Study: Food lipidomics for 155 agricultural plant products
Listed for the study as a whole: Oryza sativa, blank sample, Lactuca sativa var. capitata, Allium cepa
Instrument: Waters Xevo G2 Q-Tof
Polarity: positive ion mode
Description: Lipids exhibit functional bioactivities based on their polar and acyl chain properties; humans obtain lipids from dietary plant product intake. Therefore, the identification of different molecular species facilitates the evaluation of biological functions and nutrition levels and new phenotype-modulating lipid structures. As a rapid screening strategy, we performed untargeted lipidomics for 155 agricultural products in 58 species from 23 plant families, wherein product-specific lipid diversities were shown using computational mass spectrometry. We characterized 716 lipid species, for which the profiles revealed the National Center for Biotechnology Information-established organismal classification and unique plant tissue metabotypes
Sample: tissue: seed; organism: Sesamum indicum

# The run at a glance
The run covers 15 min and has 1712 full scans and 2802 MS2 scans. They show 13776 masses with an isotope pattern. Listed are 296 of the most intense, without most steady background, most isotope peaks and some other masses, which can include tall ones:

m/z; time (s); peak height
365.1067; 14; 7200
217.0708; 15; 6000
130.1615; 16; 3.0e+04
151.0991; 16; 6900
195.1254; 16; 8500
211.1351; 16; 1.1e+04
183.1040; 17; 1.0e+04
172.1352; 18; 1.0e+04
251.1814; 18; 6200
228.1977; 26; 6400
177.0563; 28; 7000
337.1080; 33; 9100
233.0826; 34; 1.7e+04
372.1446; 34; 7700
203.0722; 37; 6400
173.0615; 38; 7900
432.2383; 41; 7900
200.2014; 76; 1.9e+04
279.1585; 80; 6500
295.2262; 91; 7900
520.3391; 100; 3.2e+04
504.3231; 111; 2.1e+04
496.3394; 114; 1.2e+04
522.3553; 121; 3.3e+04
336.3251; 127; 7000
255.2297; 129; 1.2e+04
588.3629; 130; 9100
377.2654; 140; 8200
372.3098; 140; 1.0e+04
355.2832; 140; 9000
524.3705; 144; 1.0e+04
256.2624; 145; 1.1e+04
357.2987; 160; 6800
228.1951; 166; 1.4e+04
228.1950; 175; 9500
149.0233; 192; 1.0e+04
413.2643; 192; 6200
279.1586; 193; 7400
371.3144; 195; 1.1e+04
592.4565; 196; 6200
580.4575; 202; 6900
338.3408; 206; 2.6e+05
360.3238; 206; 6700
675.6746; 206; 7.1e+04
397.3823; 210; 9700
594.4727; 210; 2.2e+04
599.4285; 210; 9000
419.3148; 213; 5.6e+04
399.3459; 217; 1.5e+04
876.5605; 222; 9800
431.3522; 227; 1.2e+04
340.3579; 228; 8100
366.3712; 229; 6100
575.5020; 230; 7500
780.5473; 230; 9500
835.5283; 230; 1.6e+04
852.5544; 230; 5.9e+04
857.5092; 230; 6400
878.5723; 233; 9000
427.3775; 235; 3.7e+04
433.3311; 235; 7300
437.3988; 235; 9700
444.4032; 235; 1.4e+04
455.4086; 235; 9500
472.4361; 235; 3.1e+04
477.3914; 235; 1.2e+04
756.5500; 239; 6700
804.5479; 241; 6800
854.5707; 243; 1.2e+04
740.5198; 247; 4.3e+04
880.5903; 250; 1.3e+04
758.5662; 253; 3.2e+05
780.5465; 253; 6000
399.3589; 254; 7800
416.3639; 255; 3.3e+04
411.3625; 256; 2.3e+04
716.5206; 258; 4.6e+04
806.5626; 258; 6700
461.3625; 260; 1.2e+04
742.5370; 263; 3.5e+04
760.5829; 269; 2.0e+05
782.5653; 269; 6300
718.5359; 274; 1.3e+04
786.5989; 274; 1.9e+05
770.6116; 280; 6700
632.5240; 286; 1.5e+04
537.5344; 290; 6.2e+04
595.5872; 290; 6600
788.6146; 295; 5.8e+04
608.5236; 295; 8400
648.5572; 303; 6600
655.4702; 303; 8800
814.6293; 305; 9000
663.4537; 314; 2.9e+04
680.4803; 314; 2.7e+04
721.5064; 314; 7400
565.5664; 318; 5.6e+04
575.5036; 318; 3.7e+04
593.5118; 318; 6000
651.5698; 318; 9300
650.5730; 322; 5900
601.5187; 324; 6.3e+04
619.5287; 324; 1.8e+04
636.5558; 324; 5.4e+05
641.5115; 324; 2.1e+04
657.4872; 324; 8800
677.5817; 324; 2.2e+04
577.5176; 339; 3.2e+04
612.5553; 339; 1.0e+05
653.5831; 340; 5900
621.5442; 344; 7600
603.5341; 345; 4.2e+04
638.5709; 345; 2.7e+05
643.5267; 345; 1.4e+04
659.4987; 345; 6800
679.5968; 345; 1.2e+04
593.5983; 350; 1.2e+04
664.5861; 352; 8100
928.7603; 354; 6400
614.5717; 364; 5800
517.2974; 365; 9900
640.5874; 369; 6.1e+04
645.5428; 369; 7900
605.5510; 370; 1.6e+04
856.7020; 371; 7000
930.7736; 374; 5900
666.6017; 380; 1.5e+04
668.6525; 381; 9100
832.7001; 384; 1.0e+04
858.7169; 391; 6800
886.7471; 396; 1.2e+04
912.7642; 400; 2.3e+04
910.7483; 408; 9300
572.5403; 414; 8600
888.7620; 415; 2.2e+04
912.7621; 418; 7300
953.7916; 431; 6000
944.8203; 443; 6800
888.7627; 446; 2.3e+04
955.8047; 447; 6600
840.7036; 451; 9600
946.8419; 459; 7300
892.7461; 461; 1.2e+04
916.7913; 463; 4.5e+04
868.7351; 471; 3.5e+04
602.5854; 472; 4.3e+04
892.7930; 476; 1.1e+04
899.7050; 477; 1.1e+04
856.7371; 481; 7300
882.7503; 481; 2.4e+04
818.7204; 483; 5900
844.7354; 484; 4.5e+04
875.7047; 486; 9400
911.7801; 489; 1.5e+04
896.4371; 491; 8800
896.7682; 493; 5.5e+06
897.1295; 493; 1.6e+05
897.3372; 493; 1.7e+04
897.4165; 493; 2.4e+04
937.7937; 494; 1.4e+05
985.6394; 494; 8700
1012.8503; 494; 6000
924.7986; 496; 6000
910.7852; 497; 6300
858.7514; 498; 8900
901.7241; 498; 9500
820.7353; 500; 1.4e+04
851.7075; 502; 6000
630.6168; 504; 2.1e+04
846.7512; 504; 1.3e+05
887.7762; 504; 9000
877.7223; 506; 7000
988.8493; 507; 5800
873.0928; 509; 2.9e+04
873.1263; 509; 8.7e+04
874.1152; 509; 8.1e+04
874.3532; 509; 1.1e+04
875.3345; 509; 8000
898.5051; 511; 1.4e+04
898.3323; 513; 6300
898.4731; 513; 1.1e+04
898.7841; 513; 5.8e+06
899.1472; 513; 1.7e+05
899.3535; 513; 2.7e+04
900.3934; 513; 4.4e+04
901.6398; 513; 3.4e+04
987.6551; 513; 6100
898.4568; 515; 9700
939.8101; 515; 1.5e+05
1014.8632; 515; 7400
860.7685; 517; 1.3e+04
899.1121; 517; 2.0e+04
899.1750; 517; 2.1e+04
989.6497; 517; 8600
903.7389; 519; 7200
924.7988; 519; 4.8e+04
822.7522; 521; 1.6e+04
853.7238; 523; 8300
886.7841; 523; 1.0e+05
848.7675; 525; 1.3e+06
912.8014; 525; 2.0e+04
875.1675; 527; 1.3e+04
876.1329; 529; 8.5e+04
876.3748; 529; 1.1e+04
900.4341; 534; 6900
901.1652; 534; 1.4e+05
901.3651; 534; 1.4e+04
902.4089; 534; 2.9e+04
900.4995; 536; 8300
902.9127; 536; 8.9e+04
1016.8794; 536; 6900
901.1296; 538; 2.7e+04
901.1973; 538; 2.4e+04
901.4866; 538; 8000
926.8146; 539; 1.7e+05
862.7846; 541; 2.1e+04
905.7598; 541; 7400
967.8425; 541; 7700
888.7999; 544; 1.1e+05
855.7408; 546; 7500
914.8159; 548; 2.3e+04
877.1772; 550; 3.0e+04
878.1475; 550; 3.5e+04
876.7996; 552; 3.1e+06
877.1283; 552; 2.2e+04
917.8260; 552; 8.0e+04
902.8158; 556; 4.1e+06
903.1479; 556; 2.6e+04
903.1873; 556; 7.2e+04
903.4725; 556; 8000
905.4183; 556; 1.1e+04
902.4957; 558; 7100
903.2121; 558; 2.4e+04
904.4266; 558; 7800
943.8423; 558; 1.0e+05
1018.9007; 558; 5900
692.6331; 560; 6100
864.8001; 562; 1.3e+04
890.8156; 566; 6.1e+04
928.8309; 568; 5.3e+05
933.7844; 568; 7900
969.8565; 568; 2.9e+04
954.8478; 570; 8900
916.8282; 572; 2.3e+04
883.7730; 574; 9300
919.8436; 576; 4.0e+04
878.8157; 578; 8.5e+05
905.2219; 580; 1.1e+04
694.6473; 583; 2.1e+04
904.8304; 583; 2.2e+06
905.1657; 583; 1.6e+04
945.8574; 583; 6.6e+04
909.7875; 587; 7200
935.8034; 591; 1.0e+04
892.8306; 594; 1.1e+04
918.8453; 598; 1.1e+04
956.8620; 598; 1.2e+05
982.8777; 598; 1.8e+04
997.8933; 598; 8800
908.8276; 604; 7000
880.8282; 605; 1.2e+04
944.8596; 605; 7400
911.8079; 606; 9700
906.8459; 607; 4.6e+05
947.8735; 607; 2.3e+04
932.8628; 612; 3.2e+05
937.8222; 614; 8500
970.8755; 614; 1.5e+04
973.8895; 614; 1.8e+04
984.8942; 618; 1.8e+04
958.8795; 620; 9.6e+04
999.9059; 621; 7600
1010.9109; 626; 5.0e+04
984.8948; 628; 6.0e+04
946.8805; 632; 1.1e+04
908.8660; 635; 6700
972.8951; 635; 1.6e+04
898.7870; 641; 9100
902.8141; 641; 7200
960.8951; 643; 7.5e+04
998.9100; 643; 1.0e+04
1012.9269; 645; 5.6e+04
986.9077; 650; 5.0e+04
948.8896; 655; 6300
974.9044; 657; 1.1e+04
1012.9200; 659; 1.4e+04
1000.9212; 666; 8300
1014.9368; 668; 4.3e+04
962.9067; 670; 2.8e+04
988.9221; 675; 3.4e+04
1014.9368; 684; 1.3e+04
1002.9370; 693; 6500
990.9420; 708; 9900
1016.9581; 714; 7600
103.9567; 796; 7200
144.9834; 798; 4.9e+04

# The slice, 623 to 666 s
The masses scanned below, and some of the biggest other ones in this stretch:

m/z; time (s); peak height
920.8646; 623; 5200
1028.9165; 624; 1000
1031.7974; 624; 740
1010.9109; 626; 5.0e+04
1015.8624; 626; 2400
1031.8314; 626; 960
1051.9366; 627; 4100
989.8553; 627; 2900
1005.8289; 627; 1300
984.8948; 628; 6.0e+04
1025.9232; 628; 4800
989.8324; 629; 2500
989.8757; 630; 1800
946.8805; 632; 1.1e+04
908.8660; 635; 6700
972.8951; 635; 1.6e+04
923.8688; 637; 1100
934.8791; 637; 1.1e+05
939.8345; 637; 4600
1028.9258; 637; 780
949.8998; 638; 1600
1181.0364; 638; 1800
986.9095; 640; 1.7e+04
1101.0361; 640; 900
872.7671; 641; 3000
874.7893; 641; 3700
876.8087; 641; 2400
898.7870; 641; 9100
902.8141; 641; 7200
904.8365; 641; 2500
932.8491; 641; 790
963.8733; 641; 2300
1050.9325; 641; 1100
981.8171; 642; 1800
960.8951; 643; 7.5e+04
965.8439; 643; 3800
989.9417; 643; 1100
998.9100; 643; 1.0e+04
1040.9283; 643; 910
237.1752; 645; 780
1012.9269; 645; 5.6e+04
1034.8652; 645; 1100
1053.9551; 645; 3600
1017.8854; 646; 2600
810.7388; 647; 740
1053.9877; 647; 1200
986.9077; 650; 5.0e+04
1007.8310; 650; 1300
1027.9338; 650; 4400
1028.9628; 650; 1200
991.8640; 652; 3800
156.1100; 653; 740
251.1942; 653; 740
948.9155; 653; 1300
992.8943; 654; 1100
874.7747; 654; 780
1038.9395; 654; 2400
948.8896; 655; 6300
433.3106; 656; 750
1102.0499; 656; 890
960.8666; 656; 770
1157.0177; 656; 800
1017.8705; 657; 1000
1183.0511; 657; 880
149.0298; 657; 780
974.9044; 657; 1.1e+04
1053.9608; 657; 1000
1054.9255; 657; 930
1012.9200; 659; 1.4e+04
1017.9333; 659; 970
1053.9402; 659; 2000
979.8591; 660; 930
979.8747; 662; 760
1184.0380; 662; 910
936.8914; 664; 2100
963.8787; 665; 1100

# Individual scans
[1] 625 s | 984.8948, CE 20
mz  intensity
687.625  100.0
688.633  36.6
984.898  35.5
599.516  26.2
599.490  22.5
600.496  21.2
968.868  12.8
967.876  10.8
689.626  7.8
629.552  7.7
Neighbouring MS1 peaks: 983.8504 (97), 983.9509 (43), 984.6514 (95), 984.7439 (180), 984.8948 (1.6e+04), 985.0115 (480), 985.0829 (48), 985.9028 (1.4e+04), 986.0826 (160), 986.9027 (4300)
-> The ion is C63H118NO6+.
Annotated peaks:
984.898 C63H118NO6+ (precursor)
968.868 C62H114NO6+ loss of CH4
967.876 C63H115O6+ loss of NH3
687.625 C45H83O4+
629.552 C41H73O4+
600.496 C38H66NO4+

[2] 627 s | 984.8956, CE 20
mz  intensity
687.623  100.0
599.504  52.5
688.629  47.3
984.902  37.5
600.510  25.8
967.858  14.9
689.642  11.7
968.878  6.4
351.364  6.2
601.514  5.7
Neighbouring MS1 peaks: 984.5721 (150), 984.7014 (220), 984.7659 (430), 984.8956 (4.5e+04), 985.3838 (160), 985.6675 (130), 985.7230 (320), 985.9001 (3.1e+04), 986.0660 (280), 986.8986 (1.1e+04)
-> The ion is C63H118NO6+.
Annotated peaks:
984.902 C63H118NO6+ (precursor)
689.642 C45H85O4+
688.629 C44H82NO4+
599.504 C39H67O4+
351.364 C24H47O+

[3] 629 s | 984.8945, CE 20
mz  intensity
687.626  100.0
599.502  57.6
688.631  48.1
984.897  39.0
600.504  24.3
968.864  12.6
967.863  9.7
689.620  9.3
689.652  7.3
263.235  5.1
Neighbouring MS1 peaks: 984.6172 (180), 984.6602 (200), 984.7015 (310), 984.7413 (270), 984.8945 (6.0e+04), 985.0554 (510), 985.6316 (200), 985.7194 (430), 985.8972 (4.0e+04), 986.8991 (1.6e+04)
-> Level 3: TG 60:4 | C63H114O6 | [M+NH4]+.
Annotated peaks:
984.897 C63H118NO6+ (precursor)
968.864 C62H114NO6+ loss of CH4
967.863 C63H115O6+ loss of NH3
687.626 C45H83O4+
599.502 C39H67O4+

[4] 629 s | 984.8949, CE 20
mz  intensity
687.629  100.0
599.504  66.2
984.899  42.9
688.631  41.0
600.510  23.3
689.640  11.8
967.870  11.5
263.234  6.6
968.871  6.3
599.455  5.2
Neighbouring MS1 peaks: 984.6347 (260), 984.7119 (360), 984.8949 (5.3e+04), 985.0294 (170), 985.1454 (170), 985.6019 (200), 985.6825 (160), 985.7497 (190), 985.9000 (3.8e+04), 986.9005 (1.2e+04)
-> Lipid: TG 60:4 (C63H114O6, [M+NH4]+). Only the total of carbons and double bonds is known.
Annotated peaks:
984.899 C63H118NO6+ (precursor)
968.871 C62H114NO6+ loss of CH4
967.870 C63H115O6+ loss of NH3
689.640 C45H85O4+
687.629 C45H83O4+
599.504 C39H67O4+

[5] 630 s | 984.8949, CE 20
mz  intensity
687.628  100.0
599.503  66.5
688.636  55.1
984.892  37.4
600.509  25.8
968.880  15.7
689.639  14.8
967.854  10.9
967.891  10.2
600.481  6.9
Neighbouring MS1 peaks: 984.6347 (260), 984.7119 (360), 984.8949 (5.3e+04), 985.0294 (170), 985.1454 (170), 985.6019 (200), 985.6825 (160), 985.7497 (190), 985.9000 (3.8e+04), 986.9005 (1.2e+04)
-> Lipid: TG 60:4 (C63H114O6, [M+NH4]+).
Annotated peaks:
984.892 C63H118NO6+ (precursor)
687.628 C45H83O4+
599.503 C39H67O4+

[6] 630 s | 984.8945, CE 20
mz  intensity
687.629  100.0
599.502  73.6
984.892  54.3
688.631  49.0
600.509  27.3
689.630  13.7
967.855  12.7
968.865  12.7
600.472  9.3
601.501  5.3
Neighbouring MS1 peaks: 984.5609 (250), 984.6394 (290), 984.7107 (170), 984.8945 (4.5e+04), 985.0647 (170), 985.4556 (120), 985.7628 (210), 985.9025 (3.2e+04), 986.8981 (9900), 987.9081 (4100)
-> triacylglycerol; TG 60:4; C63H114O6; [M+NH4]+.
Annotated peaks:
984.892 C63H118NO6+ (precursor)
968.865 C62H114NO6+ loss of CH4
687.629 C45H83O4+
599.502 C39H67O4+

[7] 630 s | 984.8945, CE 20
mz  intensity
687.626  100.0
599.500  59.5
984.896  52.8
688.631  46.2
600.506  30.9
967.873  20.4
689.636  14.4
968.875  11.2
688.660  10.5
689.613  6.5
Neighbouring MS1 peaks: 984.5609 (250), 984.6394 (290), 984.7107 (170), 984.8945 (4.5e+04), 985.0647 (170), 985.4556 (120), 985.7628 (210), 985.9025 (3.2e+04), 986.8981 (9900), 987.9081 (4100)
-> [M+NH4]+ of TG 60:4, C63H114O6 (rule-based lipid annotation). Sum composition; the individual chains are not resolved.
Annotated peaks:
984.896 C63H118NO6+ (precursor)
967.873 C63H115O6+ loss of NH3
689.613 C44H81O5+
688.660 C45H86NO3+
687.626 C45H83O4+
599.500 C39H67O4+

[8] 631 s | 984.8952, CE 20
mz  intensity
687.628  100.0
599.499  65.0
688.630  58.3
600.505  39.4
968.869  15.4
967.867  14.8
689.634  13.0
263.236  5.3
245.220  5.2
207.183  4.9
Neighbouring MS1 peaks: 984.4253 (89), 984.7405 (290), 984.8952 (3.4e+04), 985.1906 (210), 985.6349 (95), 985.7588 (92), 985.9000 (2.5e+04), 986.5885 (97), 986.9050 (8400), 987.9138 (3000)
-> [M+NH4]+ of TG 60:4, C63H114O6 (rule-based lipid annotation).
Annotated peaks:
968.869 C62H114NO6+ loss of CH4
967.867 C63H115O6+ loss of NH3
687.628 C45H83O4+
599.499 C39H67O4+
263.236 C18H31O+

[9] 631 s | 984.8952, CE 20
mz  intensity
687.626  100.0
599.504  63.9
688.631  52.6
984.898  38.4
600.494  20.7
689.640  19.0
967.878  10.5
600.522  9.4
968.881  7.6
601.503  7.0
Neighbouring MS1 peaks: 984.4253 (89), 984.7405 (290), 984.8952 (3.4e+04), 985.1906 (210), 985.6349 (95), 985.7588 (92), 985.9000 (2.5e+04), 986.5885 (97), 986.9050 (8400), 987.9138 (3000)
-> The ion is C63H118NO6+.
Annotated peaks:
984.898 C63H118NO6+ (precursor)
689.640 C45H85O4+
687.626 C45H83O4+
600.522 C35H70NO6+
600.494 C38H66NO4+
599.504 C39H67O4+

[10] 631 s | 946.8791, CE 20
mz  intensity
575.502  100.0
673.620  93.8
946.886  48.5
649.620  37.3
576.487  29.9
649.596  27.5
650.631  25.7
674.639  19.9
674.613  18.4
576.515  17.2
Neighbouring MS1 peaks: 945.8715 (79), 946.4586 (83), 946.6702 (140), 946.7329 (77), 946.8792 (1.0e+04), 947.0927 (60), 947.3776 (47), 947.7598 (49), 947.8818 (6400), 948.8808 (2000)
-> The ion is C60H116NO6+.
Annotated peaks:
946.886 C60H116NO6+ (precursor)
674.639 C44H84NO3+
674.613 C43H80NO4+
576.515 C33H70NO6+
575.502 C37H67O4+

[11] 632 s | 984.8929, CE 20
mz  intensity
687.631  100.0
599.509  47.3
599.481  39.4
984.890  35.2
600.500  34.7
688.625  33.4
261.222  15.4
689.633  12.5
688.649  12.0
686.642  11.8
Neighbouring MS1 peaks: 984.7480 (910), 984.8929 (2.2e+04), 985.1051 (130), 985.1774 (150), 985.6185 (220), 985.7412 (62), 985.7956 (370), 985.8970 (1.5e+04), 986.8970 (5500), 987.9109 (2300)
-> The ion is C63H118NO6+.
Annotated peaks:
984.890 C63H118NO6+ (precursor)
688.649 C41H86NO6+
688.625 C44H82NO4+
687.631 C45H83O4+
686.642 C45H84NO3+
600.500 C38H66NO4+
261.222 C18H29O+

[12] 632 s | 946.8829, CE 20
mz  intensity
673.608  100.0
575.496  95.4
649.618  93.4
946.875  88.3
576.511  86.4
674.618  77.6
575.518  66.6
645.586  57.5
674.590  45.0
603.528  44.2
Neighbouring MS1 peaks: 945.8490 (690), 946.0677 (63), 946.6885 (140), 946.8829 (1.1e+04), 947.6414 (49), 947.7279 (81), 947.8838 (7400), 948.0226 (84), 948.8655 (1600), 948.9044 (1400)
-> Best ion formula, uncertain: C60H116NO6+.
Annotated peaks:
946.875 C60H116NO6+ (precursor)
673.608 C44H81O4+
649.618 C42H81O4+
645.586 C42H77O4+

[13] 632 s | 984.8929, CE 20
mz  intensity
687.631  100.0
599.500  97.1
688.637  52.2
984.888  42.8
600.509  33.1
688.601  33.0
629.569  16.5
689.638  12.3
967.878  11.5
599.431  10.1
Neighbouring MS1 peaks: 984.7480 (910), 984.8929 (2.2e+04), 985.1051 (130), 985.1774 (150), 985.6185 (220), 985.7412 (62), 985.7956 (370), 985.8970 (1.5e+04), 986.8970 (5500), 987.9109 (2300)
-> Level 3: TG 60:4 | C63H114O6 | [M+NH4]+. Only the total of carbons and double bonds is known.
Annotated peaks:
984.888 C63H118NO6+ (precursor)
687.631 C45H83O4+
629.569 C38H77O6+
599.500 C39H67O4+

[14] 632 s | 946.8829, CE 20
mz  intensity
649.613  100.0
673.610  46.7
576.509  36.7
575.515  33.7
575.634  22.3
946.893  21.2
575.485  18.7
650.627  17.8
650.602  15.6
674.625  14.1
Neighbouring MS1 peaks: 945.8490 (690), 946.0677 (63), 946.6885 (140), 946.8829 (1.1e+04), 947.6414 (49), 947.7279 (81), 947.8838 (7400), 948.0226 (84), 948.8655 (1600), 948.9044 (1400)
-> Best ion formula, uncertain: C60H116NO6+. Class: Glycerolipids.
Annotated peaks:
674.625 C40H84NO6+
673.610 C44H81O4+
649.613 C42H81O4+

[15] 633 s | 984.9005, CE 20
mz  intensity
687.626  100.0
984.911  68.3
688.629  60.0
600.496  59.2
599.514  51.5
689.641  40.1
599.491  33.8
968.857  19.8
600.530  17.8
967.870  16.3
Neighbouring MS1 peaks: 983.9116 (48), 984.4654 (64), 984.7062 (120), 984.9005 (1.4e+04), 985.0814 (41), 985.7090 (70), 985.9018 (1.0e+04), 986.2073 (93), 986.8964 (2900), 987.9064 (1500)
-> Best ion formula, uncertain: C63H118NO6+.
Annotated peaks:
968.857 C62H114NO6+ loss of CH4
967.870 C63H115O6+ loss of NH3
689.641 C45H85O4+
688.629 C44H82NO4+
687.626 C45H83O4+
600.496 C38H66NO4+

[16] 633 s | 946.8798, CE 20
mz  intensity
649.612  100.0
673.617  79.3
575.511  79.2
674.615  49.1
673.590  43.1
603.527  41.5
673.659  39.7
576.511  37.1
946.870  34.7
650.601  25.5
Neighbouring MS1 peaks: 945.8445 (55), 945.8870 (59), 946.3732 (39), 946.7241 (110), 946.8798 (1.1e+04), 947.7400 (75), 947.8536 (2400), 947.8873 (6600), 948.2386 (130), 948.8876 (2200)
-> The ion is C60H116NO6+.
Annotated peaks:
946.870 C60H116NO6+ (precursor)
673.617 C44H81O4+
649.612 C42H81O4+

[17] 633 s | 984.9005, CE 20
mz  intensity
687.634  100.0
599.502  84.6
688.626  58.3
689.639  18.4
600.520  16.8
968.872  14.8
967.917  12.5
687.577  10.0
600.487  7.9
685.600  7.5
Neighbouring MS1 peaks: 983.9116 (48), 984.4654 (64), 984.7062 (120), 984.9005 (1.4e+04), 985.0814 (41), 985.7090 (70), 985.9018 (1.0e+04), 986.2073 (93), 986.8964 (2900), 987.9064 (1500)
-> The ion is C63H118NO6+. Class: Glycerolipids.
Annotated peaks:
968.872 C62H114NO6+ loss of CH4
689.639 C45H85O4+
688.626 C44H82NO4+
687.634 C45H83O4+
600.520 C35H70NO6+
599.502 C39H67O4+

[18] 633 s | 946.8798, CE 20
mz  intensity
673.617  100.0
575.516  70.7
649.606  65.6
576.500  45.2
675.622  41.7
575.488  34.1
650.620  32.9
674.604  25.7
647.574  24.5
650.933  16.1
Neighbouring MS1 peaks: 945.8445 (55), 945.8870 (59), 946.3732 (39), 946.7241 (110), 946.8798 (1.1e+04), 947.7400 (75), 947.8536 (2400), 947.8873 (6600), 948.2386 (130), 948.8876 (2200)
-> The ion is C60H116NO6+.
Annotated peaks:
674.604 C43H80NO4+
673.617 C44H81O4+
576.500 C36H66NO4+

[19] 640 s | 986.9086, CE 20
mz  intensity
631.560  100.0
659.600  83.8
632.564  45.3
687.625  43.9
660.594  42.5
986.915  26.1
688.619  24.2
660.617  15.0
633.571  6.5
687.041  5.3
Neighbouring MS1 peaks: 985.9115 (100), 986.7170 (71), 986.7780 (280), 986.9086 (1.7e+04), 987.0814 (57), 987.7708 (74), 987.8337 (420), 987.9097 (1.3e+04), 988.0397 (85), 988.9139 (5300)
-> The ion is C63H120NO6+.
Annotated peaks:
986.915 C63H120NO6+ (precursor)
688.619 C44H82NO4+
687.625 C45H83O4+
660.617 C39H82NO6+
660.594 C42H78NO4+
659.600 C43H79O4+

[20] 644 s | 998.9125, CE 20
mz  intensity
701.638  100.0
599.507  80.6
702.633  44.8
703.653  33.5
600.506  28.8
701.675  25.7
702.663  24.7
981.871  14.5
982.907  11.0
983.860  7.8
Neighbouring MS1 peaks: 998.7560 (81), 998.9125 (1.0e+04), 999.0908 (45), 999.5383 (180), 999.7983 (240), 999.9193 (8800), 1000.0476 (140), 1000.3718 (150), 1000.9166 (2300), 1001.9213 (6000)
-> The ion is C64H120NO6+. A better scan would help confirm this.

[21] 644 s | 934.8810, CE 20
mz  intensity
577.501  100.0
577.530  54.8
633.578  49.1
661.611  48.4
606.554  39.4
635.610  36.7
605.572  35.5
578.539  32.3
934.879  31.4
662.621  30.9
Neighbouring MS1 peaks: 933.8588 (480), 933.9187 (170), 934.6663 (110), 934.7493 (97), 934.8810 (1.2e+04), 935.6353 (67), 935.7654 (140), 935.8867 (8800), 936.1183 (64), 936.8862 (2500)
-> Best ion formula, uncertain: C59H116NO6+.
Annotated peaks:
934.879 C59H116NO6+ (precursor)
661.611 C43H81O4+
633.578 C41H77O4+

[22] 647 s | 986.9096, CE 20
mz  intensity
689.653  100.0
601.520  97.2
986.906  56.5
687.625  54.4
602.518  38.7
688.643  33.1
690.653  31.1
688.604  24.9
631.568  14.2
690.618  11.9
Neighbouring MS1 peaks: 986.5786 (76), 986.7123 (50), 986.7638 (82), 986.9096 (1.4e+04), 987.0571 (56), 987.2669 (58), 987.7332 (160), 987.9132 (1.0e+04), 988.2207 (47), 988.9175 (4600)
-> The ion is C63H120NO6+.
Annotated peaks:
986.906 C63H120NO6+ (precursor)
688.643 C41H86NO6+
687.625 C45H83O4+
631.568 C41H75O4+
602.518 C38H68NO4+
601.520 C39H69O4+

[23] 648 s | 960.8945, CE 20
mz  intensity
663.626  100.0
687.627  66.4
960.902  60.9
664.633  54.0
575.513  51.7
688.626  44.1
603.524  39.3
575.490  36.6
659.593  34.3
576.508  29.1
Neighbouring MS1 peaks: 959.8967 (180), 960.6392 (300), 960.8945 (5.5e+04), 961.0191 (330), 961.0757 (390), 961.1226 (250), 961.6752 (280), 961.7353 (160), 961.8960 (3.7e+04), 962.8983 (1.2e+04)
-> The ion is C61H118NO6+. A better scan would help confirm this.
Annotated peaks:
960.902 C61H118NO6+ (precursor)
688.626 C44H82NO4+
687.627 C45H83O4+
663.626 C43H83O4+
659.593 C43H79O4+

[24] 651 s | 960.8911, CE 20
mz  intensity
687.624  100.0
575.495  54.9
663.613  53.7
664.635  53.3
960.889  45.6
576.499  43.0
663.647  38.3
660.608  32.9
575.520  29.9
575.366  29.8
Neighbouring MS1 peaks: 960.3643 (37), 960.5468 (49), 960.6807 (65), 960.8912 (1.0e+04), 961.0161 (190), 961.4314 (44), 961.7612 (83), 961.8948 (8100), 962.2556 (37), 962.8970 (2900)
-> Best ion formula, uncertain: C61H118NO6+.
Annotated peaks:
960.889 C61H118NO6+ (precursor)
687.624 C45H83O4+
576.499 C36H66NO4+
575.520 C34H71O6+

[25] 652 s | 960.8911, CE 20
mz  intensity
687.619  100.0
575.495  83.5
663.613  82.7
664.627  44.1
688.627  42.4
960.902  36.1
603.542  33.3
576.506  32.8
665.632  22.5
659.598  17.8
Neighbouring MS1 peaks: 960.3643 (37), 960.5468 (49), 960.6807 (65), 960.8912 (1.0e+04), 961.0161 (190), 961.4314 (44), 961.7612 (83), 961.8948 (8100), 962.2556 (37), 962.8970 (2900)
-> The ion is C61H118NO6+. A better scan would help confirm this.
Annotated peaks:
960.902 C61H118NO6+ (precursor)
688.627 C44H82NO4+
664.627 C42H82NO4+
659.598 C43H79O4+

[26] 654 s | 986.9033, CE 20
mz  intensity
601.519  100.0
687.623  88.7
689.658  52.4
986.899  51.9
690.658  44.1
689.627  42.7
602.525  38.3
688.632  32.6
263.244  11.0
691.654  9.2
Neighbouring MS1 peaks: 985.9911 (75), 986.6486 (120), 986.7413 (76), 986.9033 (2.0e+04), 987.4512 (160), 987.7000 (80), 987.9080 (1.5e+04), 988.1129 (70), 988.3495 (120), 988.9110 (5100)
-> No confident formula. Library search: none.

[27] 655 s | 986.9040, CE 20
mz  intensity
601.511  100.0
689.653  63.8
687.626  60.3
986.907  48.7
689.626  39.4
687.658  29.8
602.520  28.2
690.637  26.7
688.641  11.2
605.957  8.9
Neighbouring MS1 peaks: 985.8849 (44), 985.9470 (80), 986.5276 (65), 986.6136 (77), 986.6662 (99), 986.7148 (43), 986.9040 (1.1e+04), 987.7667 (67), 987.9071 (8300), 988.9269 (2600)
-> The ion is C63H120NO6+. A better scan would help confirm this.
Annotated peaks:
986.907 C63H120NO6+ (precursor)
690.637 C44H84NO4+
688.641 C41H86NO6+
687.626 C45H83O4+

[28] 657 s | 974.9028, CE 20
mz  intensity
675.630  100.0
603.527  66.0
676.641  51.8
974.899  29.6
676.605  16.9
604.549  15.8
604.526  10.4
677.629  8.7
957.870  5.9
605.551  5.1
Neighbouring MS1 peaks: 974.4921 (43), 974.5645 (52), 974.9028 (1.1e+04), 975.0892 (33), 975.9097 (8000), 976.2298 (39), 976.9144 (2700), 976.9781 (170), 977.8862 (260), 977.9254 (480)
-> Best ion formula, uncertain: C62H120NO6+.
Annotated peaks:
675.630 C44H83O4+
604.549 C35H74NO6+
604.526 C38H70NO4+

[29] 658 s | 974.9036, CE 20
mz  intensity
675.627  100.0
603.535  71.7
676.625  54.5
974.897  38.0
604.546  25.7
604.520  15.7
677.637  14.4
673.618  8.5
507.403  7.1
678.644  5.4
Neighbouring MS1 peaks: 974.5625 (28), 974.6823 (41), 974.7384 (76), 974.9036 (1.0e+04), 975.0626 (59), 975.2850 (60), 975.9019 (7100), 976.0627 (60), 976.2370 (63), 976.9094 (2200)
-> The ion is C62H120NO6+.
Annotated peaks:
678.644 C43H84NO4+
676.625 C43H82NO4+
675.627 C44H83O4+
673.618 C44H81O4+
604.546 C35H74NO6+
603.535 C39H71O4+
507.403 C31H55O5+

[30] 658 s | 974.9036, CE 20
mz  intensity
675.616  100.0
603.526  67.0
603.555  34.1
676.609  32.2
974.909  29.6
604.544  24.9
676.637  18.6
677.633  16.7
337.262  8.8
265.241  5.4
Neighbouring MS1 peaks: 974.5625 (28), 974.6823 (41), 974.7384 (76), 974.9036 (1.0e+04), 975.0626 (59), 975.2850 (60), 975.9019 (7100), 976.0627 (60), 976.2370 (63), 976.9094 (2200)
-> The ion is C62H120NO6+. Class: Glycerolipids.
Annotated peaks:
974.909 C62H120NO6+ (precursor)
603.555 C36H75O6+

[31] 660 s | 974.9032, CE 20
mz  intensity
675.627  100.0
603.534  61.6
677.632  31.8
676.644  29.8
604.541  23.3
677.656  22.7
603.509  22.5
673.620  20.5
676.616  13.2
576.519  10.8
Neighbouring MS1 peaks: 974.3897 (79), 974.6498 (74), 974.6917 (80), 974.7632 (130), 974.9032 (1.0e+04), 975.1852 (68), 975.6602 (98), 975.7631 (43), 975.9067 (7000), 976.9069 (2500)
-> The ion is C62H120NO6+. A better scan would help confirm this.
Annotated peaks:
675.627 C44H83O4+
603.534 C39H71O4+
576.519 C33H70NO6+

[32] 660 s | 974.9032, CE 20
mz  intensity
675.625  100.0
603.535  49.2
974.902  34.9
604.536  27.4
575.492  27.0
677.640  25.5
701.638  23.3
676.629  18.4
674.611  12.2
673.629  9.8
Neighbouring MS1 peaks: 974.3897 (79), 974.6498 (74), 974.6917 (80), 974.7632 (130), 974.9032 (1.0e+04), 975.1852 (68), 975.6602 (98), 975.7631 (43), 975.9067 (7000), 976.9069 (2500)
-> Best ion formula, uncertain: C62H120NO6+.
Annotated peaks:
974.902 C62H120NO6+ (precursor)
677.640 C44H85O4+
675.625 C44H83O4+
674.611 C43H80NO4+
673.629 C41H85O6+
603.535 C39H71O4+

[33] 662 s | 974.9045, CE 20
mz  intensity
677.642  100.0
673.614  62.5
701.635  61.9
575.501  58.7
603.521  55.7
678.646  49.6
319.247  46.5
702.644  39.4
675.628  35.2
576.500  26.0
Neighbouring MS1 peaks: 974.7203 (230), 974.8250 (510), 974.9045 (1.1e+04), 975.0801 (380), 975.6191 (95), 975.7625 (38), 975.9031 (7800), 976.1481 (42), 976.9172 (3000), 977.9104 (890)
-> Best ion formula, uncertain: C62H120NO6+.
Annotated peaks:
702.644 C45H84NO4+
677.642 C44H85O4+
675.628 C44H83O4+
673.614 C44H81O4+
576.500 C36H66NO4+
575.501 C37H67O4+
319.247 C17H35O5+

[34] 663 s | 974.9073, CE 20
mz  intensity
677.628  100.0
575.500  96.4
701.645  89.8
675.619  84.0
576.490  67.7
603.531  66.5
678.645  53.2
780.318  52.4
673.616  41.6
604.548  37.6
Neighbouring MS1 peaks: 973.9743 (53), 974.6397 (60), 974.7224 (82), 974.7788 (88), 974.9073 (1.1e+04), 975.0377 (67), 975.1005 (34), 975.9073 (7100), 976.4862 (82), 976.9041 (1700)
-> The ion is C62H120NO6+.
Annotated peaks:
701.645 C46H85O4+
673.616 C44H81O4+
604.548 C35H74NO6+
603.531 C39H71O4+
575.500 C37H67O4+

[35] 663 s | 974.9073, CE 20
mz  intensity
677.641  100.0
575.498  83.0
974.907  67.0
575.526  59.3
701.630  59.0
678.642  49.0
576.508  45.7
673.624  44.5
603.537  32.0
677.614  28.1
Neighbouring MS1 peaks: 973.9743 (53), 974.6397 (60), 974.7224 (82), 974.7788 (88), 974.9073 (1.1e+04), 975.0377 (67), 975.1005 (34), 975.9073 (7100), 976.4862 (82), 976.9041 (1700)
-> The ion is C62H120NO6+.
Annotated peaks:
974.907 C62H120NO6+ (precursor)
677.641 C44H85O4+
677.614 C43H81O5+
603.537 C39H71O4+
575.526 C34H71O6+

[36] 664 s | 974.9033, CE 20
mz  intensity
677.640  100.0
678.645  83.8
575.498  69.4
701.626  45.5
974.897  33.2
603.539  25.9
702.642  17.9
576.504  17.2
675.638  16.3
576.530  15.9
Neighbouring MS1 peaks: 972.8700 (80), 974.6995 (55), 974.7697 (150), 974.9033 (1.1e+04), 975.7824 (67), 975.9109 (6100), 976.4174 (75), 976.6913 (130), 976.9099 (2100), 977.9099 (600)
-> Best ion formula, uncertain: C62H120NO6+. Class: Glycerolipids.
Annotated peaks:
702.642 C45H84NO4+
678.645 C43H84NO4+
677.640 C44H85O4+
603.539 C39H71O4+
576.530 C37H70NO3+

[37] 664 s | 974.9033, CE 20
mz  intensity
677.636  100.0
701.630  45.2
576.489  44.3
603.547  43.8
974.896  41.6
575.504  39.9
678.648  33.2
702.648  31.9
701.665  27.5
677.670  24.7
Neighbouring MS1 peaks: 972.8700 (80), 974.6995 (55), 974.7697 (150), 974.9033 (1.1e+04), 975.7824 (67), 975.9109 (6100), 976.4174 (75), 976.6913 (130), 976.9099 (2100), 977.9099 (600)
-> The ion is C62H120NO6+.
Annotated peaks:
701.665 C43H89O6+
575.504 C37H67O4+

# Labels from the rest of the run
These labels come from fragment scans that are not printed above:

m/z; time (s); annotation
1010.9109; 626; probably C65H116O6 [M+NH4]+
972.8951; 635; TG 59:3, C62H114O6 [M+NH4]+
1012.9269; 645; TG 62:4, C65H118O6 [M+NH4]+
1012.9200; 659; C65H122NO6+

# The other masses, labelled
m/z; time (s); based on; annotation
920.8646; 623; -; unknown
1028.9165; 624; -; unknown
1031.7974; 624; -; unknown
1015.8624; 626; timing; probably [M+Na]+ of the molecule that gives 1010.9109 (C65H116O6)
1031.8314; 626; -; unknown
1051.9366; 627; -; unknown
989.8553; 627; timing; probably [M+Na]+ of the molecule that gives 984.8948 (TG 60:4)
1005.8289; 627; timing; probably [M+K]+ of the molecule that gives 984.8948 (TG 60:4)
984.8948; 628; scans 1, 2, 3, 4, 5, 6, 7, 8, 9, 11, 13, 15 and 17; TG 60:4, C63H114O6 [M+NH4]+
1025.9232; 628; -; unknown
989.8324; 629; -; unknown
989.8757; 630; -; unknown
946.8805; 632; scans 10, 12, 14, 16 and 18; C60H116NO6+
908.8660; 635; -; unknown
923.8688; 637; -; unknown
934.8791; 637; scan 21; tentatively C59H116NO6+
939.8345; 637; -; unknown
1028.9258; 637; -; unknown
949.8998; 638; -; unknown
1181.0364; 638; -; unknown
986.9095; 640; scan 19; C63H120NO6+
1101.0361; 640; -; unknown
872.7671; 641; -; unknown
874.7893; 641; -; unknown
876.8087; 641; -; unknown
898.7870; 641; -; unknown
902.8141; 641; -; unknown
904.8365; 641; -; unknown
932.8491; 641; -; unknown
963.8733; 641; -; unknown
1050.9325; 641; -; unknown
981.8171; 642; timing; probably [M+K]+ of the molecule that gives 960.8951 (C61H114O6)
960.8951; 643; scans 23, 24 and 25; probably C61H118NO6+, which with 965.8439 and 981.8171 fits [M+NH4]+ of C61H114O6
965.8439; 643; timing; probably [M+Na]+ of the molecule that gives 960.8951 (C61H114O6)
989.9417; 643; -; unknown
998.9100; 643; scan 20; probably C64H120NO6+
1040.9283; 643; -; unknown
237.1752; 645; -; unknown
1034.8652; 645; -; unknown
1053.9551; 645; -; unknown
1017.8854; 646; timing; probably [M+Na]+ of the molecule that gives 1012.9269 (TG 62:4)
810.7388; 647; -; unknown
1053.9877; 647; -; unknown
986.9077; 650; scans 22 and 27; C63H120NO6+
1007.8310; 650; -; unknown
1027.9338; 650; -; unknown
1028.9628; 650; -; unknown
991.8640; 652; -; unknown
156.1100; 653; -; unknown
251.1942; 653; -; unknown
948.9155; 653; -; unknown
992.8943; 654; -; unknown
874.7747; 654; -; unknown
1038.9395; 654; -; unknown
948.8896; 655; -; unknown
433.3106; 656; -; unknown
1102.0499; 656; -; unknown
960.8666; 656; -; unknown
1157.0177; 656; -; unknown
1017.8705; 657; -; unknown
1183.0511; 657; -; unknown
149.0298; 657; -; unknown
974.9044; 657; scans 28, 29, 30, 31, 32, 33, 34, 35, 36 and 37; tentatively C62H120NO6+
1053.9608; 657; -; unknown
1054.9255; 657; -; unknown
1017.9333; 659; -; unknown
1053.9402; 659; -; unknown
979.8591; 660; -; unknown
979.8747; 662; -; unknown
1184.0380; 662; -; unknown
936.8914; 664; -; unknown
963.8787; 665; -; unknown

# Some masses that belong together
- At 626 s, 2 masses probably come from one molecule, C65H116O6: 1010.9109 [M+NH4]+ and 1015.8624 [M+Na]+.
- At 628 s, 3 masses probably come from one molecule, TG 60:4 (C63H114O6): 984.8948 [M+NH4]+, 989.8553 [M+Na]+ and 1005.8289 [M+K]+.
- At 643 s, 3 masses probably come from one molecule, C61H114O6: 960.8951 [M+NH4]+, 965.8439 [M+Na]+ and 981.8171 [M+K]+.
- At 645 s, 2 masses probably come from one molecule, TG 62:4 (C65H118O6): 1012.9269 [M+NH4]+ and 1017.8854 [M+Na]+.